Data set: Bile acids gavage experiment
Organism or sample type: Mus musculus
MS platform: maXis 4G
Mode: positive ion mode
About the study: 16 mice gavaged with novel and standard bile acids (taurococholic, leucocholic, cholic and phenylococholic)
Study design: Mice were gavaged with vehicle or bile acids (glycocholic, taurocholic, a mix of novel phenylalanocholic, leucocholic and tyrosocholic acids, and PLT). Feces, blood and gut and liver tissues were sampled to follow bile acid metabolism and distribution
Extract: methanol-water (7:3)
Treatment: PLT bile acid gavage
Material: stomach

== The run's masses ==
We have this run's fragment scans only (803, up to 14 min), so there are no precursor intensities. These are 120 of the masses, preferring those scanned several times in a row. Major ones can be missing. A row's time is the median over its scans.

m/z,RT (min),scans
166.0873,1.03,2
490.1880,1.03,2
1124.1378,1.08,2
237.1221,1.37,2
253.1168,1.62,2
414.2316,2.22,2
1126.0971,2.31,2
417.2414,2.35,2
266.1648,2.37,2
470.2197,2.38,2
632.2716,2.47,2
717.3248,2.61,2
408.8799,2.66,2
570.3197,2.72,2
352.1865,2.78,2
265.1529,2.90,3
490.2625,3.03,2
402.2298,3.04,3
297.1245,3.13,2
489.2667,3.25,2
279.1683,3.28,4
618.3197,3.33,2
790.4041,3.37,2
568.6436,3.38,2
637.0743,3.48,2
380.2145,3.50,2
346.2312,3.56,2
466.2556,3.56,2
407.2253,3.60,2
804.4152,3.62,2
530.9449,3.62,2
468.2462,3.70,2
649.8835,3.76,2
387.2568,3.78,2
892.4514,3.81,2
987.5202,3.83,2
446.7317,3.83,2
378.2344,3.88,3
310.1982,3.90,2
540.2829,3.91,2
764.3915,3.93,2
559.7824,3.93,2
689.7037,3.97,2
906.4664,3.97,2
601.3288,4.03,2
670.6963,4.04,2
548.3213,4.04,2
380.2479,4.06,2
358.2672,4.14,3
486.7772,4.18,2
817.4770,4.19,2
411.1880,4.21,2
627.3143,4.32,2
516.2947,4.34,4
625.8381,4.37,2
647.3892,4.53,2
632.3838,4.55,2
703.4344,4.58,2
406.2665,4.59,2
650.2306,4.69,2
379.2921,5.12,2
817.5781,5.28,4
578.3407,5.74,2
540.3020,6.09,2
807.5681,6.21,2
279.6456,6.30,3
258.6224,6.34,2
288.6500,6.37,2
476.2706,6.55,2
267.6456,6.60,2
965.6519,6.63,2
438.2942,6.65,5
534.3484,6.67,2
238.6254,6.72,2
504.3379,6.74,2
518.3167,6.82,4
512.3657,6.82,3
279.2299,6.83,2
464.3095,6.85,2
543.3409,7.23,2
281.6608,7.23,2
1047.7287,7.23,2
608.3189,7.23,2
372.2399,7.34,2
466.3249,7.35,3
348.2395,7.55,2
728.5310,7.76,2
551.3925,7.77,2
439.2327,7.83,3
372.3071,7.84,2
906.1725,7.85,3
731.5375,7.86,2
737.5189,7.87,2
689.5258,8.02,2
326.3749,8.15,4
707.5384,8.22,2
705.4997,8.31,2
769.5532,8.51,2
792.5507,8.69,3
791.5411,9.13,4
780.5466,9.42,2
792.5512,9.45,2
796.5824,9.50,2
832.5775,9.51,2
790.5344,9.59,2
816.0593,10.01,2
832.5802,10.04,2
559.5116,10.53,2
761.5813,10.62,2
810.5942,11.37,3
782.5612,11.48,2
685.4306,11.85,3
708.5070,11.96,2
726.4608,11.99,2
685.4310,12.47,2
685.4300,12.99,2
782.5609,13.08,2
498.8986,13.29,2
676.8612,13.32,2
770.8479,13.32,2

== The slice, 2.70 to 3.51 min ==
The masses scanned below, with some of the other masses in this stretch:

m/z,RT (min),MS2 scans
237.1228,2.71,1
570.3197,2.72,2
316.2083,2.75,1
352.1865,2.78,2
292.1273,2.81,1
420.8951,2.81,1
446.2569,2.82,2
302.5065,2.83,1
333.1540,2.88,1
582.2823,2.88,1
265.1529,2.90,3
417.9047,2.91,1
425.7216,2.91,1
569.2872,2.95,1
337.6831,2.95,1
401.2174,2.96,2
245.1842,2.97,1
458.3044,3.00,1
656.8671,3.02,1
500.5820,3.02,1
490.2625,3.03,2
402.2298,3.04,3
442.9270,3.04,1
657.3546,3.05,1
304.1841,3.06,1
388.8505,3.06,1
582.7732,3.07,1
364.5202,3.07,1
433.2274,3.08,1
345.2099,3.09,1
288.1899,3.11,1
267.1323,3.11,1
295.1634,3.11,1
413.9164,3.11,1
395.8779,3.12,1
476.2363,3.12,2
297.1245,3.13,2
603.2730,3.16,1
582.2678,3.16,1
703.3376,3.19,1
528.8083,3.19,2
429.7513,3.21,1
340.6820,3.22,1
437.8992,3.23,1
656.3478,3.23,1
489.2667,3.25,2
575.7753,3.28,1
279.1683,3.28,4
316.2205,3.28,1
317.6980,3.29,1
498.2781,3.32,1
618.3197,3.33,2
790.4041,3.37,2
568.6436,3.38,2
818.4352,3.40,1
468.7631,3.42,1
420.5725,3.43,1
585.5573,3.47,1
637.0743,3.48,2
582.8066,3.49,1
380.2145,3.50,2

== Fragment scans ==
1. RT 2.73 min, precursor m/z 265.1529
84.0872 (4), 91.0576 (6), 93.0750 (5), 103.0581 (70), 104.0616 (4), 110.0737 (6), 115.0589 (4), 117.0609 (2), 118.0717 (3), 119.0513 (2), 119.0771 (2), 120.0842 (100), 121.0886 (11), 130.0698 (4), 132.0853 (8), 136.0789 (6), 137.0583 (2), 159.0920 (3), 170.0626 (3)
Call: Ion formula C14H21N2O3+; adduct and structure open. A better scan would help confirm this. Some main peaks are unassigned, so the spectrum may be mixed.

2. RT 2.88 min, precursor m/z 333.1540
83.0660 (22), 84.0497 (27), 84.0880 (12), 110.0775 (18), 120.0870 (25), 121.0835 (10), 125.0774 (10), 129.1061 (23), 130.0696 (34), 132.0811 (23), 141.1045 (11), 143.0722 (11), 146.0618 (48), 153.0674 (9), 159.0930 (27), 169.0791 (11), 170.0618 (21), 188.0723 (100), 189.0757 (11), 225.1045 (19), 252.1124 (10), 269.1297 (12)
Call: C16H21N4O4+; most likely C16H20N4O4 as [M+H]+. No structure assigned. Some main peaks are unassigned, so the spectrum may be mixed.

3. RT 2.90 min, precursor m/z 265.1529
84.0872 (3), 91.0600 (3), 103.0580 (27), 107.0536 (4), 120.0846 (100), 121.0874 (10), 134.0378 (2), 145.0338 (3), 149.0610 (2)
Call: Ion formula C14H21N2O3+; adduct and structure open. A better scan would help confirm this. Some main peaks are unassigned, so the spectrum may be mixed.

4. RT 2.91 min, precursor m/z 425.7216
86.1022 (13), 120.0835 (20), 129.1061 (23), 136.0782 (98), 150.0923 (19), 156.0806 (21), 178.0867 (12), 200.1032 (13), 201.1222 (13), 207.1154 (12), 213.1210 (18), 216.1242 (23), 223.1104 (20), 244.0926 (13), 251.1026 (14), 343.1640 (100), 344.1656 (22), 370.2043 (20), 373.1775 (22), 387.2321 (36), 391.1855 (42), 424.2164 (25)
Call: Small ions: 156.0806 C11H10N+, 150.0923 C9H12NO+.

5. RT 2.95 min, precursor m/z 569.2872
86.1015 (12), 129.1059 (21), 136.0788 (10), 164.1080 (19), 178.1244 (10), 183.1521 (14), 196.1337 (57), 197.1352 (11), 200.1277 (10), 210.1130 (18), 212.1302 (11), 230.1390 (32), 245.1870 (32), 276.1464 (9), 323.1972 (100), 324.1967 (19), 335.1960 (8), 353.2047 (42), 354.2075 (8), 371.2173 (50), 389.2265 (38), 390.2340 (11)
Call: Neutral losses: C6H12O6 to 389.2265, C12H20O10 to 245.1870. Small ions: 164.1080 C10H14NO+.

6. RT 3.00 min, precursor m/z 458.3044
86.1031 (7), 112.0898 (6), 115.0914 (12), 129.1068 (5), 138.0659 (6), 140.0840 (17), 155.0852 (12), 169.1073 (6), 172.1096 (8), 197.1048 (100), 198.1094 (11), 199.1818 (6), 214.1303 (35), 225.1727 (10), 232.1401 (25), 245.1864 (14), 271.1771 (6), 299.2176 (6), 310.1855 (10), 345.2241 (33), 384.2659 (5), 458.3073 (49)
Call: C20H40N7O5+; most likely C20H39N7O5 as [M+H]+. No structure assigned.
Annotated peaks:
- 458.3073 precursor
- 345.2241 C14H29N6O4+ (C6H11NO lost)
- 299.2176 C13H27N6O2+ (C7H13NO3 lost)
- 271.1771 C12H23N4O3+ (C8H17N3O2 lost)
- 245.1864 C12H25N2O3+
- 232.1401 C8H18N5O3+
- 214.1303 C8H16N5O2+
- 199.1818 C11H23N2O+
- 155.0852 C12H11+
- 138.0659 C6H8N3O+

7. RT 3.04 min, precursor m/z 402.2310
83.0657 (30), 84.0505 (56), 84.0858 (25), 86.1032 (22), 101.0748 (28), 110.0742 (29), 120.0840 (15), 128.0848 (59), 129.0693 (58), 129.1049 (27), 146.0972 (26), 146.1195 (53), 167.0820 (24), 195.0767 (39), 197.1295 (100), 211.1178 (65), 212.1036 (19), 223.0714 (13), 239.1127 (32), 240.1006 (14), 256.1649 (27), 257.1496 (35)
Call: Small ions: 146.0972 C10H12N+.

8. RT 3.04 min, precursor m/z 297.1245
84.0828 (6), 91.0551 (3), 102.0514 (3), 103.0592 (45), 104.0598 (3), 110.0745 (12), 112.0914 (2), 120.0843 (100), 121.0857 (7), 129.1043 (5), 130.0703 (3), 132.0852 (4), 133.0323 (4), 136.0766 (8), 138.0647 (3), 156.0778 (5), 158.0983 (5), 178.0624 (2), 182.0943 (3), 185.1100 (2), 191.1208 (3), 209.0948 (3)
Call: Tentatively H-Phe-Met-OH, CSCCC(NC(=O)C(N)Cc1ccccc1)C(=O)O or a related isomer (C14H20N2O3S, [M+H]+). Likely class: Carboxylic acids and derivatives.
Annotated peaks:
- 136.0766 C8H10NO+ (C6H11NO2S lost)
- 133.0323 C5H9O2S+ (C9H12N2O lost)
- 132.0852 C6H14NS+ (C8H7NO3 lost)
- 120.0843 C5H14NS+ (C9H7NO3 lost)

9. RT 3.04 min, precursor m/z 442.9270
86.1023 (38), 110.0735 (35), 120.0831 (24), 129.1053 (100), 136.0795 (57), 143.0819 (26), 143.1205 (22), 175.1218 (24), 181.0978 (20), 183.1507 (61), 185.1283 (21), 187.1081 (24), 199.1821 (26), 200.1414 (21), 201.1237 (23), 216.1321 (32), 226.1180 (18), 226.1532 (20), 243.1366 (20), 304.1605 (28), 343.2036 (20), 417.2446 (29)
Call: No annotation.

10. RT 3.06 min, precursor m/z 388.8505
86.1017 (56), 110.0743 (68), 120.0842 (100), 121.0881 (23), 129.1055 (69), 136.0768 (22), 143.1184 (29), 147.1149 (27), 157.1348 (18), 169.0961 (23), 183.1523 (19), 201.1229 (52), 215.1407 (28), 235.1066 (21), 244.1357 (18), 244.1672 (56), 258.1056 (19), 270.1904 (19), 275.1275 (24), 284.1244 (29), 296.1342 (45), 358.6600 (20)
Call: Small ions: 157.1348 C8H17N2O+, 136.0768 C8H10NO+.

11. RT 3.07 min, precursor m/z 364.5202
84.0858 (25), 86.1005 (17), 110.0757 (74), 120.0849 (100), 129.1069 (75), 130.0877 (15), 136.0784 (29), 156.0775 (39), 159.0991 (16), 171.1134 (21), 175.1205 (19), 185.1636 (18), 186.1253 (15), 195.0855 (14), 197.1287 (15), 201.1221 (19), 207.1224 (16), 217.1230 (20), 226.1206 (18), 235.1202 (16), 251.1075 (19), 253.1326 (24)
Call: Small ions: 130.0877 C6H12NO2+.

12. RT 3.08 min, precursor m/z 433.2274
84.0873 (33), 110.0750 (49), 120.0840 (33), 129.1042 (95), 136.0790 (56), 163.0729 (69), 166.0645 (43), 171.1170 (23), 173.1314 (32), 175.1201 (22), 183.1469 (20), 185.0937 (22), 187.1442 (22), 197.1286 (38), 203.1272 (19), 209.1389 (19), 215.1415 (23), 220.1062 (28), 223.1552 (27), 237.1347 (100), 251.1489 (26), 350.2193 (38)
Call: Small ions: 171.1170 C13H15+.

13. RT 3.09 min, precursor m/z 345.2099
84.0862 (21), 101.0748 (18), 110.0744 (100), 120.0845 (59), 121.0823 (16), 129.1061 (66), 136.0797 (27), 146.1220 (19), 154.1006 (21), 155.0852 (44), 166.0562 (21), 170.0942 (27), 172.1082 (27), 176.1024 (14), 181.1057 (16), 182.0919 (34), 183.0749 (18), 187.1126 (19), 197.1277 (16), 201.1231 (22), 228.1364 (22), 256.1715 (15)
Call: Best ion formula, uncertain: C15H29N4O5+. This spectrum alone may not be enough to confirm it. Some main peaks are unassigned, so the spectrum may be mixed.

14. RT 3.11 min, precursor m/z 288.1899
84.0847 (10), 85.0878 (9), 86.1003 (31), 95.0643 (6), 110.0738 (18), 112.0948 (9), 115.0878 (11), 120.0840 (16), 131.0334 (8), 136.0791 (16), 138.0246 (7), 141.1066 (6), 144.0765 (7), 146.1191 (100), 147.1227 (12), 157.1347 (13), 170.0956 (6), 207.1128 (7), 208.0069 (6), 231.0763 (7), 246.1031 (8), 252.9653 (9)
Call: Unknown.

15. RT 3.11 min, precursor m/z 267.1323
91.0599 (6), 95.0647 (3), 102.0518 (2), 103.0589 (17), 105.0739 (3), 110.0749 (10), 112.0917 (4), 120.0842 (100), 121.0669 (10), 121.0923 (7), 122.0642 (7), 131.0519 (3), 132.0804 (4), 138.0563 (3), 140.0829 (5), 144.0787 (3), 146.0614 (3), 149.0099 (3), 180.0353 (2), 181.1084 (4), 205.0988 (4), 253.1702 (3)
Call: C13H19N2O4+; most likely C13H18N2O4 as [M+H]+. No structure assigned. Some main peaks are unassigned, so the spectrum may be mixed.

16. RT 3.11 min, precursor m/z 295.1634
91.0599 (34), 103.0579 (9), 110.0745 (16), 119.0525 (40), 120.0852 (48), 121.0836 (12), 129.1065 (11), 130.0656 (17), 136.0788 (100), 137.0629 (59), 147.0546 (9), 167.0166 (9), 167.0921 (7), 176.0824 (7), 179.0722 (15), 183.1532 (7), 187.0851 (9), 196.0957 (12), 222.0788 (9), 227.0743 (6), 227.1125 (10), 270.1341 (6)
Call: C15H23N2O4+; most likely C15H22N2O4 as [M+H]+. No structure assigned. Some main peaks are unassigned, so the spectrum may be mixed.

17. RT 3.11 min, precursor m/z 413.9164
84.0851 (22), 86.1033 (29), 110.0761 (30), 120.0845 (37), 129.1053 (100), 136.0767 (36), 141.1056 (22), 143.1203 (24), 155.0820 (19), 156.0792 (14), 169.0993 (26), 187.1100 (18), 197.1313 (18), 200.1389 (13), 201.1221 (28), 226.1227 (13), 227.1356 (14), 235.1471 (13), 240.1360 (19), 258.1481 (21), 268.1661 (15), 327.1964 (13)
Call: Small ions: 136.0767 C8H10NO+.

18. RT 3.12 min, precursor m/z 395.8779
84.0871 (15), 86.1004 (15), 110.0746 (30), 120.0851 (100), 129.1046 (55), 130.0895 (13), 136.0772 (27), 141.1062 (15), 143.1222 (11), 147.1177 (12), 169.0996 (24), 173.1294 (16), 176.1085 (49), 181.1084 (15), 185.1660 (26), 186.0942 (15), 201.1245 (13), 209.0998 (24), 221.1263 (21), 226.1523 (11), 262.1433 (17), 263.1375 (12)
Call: Small ions: 147.1177 C11H15+, 136.0772 C8H10NO+.

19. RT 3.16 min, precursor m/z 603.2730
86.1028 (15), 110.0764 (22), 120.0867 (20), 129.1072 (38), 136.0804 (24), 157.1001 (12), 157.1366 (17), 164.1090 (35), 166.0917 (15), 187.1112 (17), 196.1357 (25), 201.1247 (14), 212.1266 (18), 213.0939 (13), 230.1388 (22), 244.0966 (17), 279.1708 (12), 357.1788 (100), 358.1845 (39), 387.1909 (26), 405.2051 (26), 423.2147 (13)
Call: Neutral losses: C6H12O6 to 423.2147, C12H20O10 to 279.1708.

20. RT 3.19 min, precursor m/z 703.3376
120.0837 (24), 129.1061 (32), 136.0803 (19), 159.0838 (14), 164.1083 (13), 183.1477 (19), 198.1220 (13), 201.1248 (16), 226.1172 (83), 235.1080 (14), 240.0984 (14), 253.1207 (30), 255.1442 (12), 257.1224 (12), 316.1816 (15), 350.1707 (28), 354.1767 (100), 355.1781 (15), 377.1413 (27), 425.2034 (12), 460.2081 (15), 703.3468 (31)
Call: C32H47N8O10+; most likely C32H46N8O10 as [M+H]+. No structure assigned. A better scan would help confirm this.
Ranked candidates for C32H46N8O10 [M+H]+:
- NC(=O)CCC(NC(=O)C1CCCN1)C(=O)NC(CCC(N)=O)C(=O)N1CCCC1C(=O)NC(CO)C(=O)NC(Cc1ccccc1)C(=O)O (in silico) (0.11)
- other (0.89)
Annotated peaks:
- 703.3468 precursor
- 235.1080 C12H15N2O3+
- 201.1248 C9H17N2O3+
- 198.1220 C7H14N6O+•
- 164.1083 C10H14NO+

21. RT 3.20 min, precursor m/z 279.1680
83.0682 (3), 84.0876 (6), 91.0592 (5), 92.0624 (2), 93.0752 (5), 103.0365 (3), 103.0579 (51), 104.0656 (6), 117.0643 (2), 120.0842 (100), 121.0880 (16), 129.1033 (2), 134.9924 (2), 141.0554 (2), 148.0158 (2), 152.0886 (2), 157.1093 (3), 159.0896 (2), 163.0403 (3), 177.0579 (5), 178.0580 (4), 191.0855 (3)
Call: Ion formula C15H23N2O3+; adduct and structure open. A better scan would help confirm this. Some main peaks are unassigned, so the spectrum may be mixed.

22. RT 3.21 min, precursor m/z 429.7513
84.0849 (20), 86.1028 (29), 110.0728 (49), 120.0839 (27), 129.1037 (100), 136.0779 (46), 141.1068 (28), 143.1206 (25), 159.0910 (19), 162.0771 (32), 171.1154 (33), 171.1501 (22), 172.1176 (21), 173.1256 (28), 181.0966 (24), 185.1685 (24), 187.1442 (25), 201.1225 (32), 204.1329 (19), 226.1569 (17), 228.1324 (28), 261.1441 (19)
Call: Unknown.

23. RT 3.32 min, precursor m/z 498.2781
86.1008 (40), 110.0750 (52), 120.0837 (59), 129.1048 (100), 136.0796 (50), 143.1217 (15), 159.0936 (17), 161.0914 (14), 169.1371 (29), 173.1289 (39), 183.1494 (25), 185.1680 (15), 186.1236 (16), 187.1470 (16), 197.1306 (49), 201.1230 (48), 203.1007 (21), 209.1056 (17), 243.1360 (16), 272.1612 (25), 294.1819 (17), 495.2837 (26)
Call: Small ions: 161.0914 C6H13N2O3+.

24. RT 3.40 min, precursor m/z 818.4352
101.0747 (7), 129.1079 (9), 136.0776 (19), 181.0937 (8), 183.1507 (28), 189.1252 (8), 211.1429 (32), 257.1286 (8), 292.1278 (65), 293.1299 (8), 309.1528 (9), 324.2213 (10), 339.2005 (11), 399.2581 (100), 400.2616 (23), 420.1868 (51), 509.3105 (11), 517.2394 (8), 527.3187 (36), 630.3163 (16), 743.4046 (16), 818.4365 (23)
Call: C38H60N9O11+; most likely C38H59N9O11 as [M+H]+. No structure assigned. Likely class: Polypeptides.
Annotated peaks:
- 818.4365 precursor
- 743.4046 C36H55N8O9+ (C2H5NO2 lost)
- 257.1286 C15H17N2O2+
- 183.1507 C10H19N2O+

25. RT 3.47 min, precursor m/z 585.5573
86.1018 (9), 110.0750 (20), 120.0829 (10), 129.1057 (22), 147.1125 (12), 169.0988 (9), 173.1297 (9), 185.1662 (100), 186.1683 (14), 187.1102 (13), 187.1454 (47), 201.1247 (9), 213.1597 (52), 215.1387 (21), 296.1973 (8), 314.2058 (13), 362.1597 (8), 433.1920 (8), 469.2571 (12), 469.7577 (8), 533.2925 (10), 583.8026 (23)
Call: Candidate ion formulas, none certain: C35H73N2O4+ 0.10. Small ions: 147.1125 C6H15N2O2+.

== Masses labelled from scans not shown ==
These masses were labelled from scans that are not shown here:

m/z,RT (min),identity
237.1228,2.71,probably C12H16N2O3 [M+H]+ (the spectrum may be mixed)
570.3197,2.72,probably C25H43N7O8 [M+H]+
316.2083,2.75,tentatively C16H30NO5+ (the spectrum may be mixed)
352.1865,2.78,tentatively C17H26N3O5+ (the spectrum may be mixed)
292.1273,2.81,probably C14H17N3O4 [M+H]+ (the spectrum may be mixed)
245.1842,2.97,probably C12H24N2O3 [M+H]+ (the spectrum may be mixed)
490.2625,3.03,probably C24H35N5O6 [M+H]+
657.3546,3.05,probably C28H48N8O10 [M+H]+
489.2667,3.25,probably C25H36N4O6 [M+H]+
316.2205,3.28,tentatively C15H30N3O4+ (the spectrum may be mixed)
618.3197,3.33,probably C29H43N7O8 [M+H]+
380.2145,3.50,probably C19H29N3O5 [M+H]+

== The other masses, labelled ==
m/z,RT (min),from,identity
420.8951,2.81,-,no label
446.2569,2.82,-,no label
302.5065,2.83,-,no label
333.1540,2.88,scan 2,probably C16H20N4O4 [M+H]+ (the spectrum may be mixed)
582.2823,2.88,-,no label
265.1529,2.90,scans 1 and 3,probably C14H21N2O3+ (the spectrum may be mixed)
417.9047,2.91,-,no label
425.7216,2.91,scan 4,no label
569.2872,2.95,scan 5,no label
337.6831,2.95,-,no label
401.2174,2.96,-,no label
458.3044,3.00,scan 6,probably C20H39N7O5 [M+H]+
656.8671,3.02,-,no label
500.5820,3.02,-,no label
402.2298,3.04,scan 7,no label
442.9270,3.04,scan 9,no label
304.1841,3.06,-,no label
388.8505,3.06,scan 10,no label
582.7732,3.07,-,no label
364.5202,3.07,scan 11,no label
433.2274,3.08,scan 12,no label
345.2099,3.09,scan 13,tentatively C15H29N4O5+ (the spectrum may be mixed)
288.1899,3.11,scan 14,no label
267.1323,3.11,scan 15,probably C13H18N2O4 [M+H]+ (the spectrum may be mixed)
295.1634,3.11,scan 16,probably C15H22N2O4 [M+H]+ (the spectrum may be mixed)
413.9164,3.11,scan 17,no label
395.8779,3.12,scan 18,no label
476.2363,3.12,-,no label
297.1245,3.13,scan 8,"tentatively H-Phe-Met-OH or an isomer, C14H20N2O3S [M+H]+"
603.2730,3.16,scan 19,no label
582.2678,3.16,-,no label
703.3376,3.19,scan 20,probably C32H46N8O10 [M+H]+
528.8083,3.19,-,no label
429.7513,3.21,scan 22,no label
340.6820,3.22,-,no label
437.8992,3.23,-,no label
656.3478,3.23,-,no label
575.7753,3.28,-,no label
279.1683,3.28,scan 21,probably C15H23N2O3+ (the spectrum may be mixed)
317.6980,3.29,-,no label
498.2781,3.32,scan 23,no label
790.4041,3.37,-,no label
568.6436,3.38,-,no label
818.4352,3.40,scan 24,probably C38H59N9O11 [M+H]+
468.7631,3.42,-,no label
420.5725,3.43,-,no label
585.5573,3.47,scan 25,no label
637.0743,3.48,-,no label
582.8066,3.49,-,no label